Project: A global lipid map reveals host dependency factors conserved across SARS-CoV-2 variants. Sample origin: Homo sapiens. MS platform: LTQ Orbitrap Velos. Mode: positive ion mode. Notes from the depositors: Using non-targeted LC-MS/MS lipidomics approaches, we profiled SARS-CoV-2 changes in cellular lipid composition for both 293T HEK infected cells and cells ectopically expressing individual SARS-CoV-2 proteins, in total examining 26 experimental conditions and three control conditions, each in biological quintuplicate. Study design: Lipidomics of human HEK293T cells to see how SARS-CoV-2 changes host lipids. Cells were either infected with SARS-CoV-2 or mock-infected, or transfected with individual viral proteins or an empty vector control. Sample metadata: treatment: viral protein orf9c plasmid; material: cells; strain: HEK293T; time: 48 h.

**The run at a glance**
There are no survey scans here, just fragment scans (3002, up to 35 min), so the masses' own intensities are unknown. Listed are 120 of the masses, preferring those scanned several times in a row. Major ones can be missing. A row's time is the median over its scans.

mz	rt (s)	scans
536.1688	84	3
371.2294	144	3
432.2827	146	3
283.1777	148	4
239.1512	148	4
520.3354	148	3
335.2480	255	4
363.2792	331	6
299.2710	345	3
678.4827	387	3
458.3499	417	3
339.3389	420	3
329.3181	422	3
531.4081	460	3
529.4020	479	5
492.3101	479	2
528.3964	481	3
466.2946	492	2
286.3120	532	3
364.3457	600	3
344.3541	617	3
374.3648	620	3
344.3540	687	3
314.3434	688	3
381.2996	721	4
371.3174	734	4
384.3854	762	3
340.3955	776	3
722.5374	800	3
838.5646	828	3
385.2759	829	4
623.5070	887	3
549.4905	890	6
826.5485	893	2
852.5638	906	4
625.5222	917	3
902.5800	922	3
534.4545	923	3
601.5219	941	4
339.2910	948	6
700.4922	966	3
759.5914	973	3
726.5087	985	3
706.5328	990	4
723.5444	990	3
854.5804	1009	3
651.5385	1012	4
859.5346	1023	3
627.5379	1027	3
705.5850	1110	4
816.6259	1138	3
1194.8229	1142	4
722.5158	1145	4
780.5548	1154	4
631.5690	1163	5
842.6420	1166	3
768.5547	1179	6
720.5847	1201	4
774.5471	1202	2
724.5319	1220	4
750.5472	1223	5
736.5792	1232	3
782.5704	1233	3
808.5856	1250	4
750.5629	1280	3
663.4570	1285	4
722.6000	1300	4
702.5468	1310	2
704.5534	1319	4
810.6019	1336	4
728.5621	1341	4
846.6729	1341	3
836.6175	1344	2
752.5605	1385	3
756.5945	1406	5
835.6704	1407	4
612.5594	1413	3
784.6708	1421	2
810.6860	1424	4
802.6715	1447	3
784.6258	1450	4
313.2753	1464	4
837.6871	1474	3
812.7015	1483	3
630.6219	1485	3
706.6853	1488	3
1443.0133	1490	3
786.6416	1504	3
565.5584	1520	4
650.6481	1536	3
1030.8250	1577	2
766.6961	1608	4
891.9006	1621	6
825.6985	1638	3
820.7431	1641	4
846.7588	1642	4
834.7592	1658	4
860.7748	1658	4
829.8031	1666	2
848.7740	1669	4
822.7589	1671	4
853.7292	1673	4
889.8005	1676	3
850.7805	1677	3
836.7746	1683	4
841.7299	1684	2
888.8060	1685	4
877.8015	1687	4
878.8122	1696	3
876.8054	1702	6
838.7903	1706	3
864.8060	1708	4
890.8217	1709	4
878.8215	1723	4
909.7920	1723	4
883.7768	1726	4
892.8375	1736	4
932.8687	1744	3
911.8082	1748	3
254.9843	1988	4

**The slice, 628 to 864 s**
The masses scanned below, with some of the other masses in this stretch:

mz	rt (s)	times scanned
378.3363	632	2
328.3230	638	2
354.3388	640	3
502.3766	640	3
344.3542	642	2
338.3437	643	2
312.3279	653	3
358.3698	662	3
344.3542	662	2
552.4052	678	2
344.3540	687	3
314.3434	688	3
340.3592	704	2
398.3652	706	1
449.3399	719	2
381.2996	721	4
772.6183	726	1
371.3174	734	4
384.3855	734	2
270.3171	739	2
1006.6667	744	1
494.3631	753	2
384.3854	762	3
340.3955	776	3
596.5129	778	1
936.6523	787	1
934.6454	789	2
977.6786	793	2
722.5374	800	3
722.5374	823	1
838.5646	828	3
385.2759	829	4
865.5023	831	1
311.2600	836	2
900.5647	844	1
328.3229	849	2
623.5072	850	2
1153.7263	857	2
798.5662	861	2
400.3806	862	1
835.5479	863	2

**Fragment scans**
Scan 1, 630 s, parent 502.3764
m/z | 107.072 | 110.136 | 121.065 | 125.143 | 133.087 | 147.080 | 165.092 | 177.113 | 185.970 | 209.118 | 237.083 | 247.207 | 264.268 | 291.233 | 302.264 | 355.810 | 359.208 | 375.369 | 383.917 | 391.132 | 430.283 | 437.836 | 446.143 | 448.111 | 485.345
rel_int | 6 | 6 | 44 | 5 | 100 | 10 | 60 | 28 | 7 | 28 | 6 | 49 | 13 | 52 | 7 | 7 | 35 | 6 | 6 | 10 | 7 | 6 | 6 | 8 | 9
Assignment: Tentatively CCCCCCCCCc1ccc(OCCOCCOCCOCCOCCOCCO)cc1 or a related isomer (C27H48O7, [M+NH4]+). Confidence 0.51. Likely class: Benzene and substituted derivatives.
Candidates for C27H48O7 [M+NH4]+, with the chance of each:
  37% CCCCCCCCCc1ccc(OCCOCCOCCOCCOCCOCCO)cc1
  29% CCCCCCC(C)(C)c1ccc(OCCOCCOCCOCCOCCOCCO)cc1
  4% CCC(C)CCC(CC)c1ccc(OCCOCCOCCOCCOCCOCCO)cc1
  30% none of these
Peak formulas, by exact mass:
  107.072: C4H11O3+
  121.065: C8H9O+
  147.080: C10H11O+
  165.092: C10H13O2+
  209.118: C12H17O3+
  247.207: C17H27O+
  359.208: C18H31O7+
  430.283: C22H40NO7+ (C5H12 lost)

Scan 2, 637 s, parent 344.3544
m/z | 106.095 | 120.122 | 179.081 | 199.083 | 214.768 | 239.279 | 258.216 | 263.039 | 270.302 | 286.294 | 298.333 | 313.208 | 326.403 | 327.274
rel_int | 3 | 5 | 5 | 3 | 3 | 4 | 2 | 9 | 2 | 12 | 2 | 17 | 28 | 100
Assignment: The ion is C21H46NO2+. A better scan would help confirm this. Much of the strong signal is not assigned to this ion.

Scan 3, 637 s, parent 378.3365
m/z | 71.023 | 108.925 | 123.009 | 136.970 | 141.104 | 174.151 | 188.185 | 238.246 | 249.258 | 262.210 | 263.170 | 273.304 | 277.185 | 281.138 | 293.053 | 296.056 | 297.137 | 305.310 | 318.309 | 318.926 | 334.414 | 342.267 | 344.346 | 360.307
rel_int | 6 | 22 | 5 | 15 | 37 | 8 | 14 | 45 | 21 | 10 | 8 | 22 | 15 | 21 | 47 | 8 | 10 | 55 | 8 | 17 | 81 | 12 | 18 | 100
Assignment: The ion is C22H45NNaO2+. This ion alone may not settle the call. Much of the strong signal is not assigned to this ion.

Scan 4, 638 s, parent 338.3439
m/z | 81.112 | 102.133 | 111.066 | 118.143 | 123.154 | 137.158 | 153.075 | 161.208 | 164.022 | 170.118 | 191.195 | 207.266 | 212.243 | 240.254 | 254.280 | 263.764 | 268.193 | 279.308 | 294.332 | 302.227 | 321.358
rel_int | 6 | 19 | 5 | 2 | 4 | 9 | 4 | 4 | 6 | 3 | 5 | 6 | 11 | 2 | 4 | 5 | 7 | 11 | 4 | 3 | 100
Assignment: Best ion formula, uncertain: C22H44NO+. A better scan would help confirm this. Much of the strong signal is not assigned to this ion.

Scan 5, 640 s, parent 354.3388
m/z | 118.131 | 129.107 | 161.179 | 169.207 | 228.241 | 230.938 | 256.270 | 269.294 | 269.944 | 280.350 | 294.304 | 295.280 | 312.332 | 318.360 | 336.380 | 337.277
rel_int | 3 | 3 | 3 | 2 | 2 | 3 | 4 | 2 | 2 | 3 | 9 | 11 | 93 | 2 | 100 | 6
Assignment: Best ion formula, uncertain: C22H44NO2+. A better scan would help confirm this. Much of the strong signal is not assigned to this ion.

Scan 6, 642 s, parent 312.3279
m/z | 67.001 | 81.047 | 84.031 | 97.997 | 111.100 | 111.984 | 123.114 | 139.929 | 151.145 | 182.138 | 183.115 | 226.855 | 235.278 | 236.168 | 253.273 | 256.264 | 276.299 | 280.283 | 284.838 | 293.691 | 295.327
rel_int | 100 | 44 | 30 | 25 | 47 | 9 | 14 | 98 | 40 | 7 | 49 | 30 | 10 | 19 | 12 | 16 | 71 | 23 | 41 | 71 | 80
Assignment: The ion is C20H42NO+. A better scan would help confirm this. Much of the strong signal is not assigned to this ion.

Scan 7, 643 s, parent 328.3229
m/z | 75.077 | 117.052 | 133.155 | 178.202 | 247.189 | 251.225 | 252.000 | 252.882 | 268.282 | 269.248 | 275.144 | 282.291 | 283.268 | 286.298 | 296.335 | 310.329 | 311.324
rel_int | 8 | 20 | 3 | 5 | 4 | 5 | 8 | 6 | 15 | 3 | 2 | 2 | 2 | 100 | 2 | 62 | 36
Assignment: Best ion formula, uncertain: C20H42NO2+. Much of the strong signal is not assigned to this ion.

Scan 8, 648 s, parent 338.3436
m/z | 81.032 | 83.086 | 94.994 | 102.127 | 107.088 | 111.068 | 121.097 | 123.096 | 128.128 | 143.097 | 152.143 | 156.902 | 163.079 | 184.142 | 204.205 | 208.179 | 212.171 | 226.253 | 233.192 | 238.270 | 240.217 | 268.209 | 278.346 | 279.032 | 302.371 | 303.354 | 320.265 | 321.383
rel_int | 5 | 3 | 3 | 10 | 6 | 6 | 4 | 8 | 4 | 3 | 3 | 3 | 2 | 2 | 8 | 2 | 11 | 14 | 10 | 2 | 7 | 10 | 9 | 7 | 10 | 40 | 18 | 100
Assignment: Best ion formula, uncertain: C22H44NO+. A better scan would help confirm this. Much of the strong signal is not assigned to this ion.

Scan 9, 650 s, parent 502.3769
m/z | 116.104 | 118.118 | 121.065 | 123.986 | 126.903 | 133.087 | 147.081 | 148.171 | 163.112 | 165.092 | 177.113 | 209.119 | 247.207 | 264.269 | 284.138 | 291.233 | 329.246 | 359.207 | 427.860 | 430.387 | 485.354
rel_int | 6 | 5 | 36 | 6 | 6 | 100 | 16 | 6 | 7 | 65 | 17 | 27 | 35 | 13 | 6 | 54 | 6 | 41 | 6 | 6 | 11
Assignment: Tentatively CCCCCCCCCc1ccc(OCCOCCOCCOCCOCCOCCO)cc1 or a related isomer (C27H48O7, [M+NH4]+). Confidence 0.51. Likely class: Benzene and substituted derivatives.
Candidates for C27H48O7 [M+NH4]+, with the chance of each:
  37% CCCCCCCCCc1ccc(OCCOCCOCCOCCOCCOCCO)cc1
  29% CCCCCCC(C)(C)c1ccc(OCCOCCOCCOCCOCCOCCO)cc1
  4% CCC(C)CCC(CC)c1ccc(OCCOCCOCCOCCOCCOCCO)cc1
  30% none of these
Peak formulas, by exact mass:
  121.065: C8H9O+
  147.081: C10H11O+
  165.092: C10H13O2+
  209.119: C12H17O3+
  247.207: C17H27O+

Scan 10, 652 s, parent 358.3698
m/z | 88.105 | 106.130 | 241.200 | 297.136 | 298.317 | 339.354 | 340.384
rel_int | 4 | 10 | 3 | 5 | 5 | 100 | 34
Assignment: Best ion formula, uncertain: C22H48NO2+.

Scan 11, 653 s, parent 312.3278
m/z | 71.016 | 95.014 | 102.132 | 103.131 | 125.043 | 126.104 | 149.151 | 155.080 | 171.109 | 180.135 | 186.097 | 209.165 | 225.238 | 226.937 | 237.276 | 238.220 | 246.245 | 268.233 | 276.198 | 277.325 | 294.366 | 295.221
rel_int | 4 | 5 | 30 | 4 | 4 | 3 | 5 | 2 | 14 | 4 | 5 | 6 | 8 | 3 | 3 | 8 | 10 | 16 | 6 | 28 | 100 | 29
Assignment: Best ion formula, uncertain: C20H42NO+. A better scan would help confirm this. Much of the strong signal is not assigned to this ion.

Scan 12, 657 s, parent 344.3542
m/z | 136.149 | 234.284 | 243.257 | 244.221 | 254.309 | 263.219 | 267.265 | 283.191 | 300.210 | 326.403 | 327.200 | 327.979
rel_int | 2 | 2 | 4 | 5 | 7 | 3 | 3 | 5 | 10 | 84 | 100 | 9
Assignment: Best ion formula, uncertain: C21H46NO2+. A better scan would help confirm this. Much of the strong signal is not assigned to this ion.

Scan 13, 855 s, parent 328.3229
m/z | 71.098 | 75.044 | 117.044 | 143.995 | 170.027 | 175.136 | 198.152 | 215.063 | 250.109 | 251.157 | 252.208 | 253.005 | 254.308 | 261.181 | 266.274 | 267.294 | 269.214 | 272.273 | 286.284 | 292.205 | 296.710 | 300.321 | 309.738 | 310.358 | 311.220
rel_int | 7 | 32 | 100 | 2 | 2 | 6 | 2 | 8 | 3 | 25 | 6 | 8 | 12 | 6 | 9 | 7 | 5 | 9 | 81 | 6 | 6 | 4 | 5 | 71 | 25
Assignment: Best ion formula, uncertain: C20H42NO2+. Much of the strong signal is not assigned to this ion.

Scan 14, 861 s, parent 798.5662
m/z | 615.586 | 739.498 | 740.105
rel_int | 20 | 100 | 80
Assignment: Best ion formula, uncertain: C42H82NNaO9P+. A better scan would help confirm this. Much of the strong signal is not assigned to this ion.

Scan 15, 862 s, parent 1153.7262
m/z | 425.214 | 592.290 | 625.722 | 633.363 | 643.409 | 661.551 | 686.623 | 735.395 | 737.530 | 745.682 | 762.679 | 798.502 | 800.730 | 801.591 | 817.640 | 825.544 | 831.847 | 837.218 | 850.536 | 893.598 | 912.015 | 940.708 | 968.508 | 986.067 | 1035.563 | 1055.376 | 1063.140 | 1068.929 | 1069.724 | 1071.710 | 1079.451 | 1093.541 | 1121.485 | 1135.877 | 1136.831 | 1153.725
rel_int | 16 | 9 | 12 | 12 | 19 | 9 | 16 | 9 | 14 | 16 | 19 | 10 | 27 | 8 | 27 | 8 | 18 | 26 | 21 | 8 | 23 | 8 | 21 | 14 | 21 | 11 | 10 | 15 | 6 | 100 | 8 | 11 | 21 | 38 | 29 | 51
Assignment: Best ion formula, uncertain: C57H105N2O21+. This ion alone may not settle the call.

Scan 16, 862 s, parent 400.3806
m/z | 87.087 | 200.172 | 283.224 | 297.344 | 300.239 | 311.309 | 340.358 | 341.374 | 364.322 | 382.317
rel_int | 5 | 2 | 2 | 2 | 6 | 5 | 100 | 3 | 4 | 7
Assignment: Best ion formula, uncertain: C24H50NO3+. A better scan would help confirm this.

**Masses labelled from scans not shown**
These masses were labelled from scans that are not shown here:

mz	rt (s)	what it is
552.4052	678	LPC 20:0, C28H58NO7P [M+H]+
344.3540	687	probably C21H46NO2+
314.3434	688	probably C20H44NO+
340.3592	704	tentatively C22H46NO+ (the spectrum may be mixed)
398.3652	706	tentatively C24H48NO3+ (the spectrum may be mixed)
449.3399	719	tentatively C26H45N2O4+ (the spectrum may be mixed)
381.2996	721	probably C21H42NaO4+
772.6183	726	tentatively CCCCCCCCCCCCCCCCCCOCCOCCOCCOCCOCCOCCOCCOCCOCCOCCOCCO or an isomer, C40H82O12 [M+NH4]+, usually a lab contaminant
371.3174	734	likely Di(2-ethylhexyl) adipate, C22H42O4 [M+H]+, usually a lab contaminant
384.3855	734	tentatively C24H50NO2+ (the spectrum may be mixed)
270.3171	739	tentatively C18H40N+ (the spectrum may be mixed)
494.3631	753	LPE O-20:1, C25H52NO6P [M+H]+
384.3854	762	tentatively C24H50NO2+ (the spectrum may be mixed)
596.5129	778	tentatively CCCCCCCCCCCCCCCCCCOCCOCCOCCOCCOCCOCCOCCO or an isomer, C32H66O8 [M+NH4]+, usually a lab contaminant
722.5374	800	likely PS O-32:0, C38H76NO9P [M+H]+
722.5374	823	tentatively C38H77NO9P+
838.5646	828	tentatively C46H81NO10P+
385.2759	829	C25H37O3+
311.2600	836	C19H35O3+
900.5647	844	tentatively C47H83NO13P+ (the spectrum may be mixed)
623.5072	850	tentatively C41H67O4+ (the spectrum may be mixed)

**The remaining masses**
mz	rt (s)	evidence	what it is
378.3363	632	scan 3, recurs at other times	probably C22H45NNaO2+ (the spectrum may be mixed) (perhaps background, or a peak's tail)
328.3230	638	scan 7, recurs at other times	tentatively C20H42NO2+ (the spectrum may be mixed) (perhaps background, or a peak's tail)
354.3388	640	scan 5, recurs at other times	tentatively C22H44NO2+ (the spectrum may be mixed) (perhaps background, or a peak's tail)
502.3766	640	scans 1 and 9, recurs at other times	tentatively CCCCCCCCCc1ccc(OCCOCCOCCOCCOCCOCCO)cc1 or an isomer, C27H48O7 [M+NH4]+, usually a lab contaminant (perhaps background, or a peak's tail)
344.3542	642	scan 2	probably C21H46NO2+ (the spectrum may be mixed)
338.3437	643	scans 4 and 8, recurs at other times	tentatively C22H44NO+ (the spectrum may be mixed) (perhaps background, or a peak's tail)
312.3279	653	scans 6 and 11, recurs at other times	probably C20H42NO+ (the spectrum may be mixed) (perhaps background, or a peak's tail)
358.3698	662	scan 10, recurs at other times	tentatively C22H48NO2+ (perhaps background, or a peak's tail)
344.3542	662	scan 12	tentatively C21H46NO2+ (the spectrum may be mixed)
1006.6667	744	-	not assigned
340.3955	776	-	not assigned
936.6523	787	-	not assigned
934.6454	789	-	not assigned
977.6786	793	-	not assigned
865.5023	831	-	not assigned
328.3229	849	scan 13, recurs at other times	tentatively C20H42NO2+ (the spectrum may be mixed) (perhaps background, or a peak's tail)
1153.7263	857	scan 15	tentatively C57H105N2O21+
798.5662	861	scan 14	tentatively C42H82NNaO9P+ (the spectrum may be mixed)
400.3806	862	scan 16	tentatively C24H50NO3+
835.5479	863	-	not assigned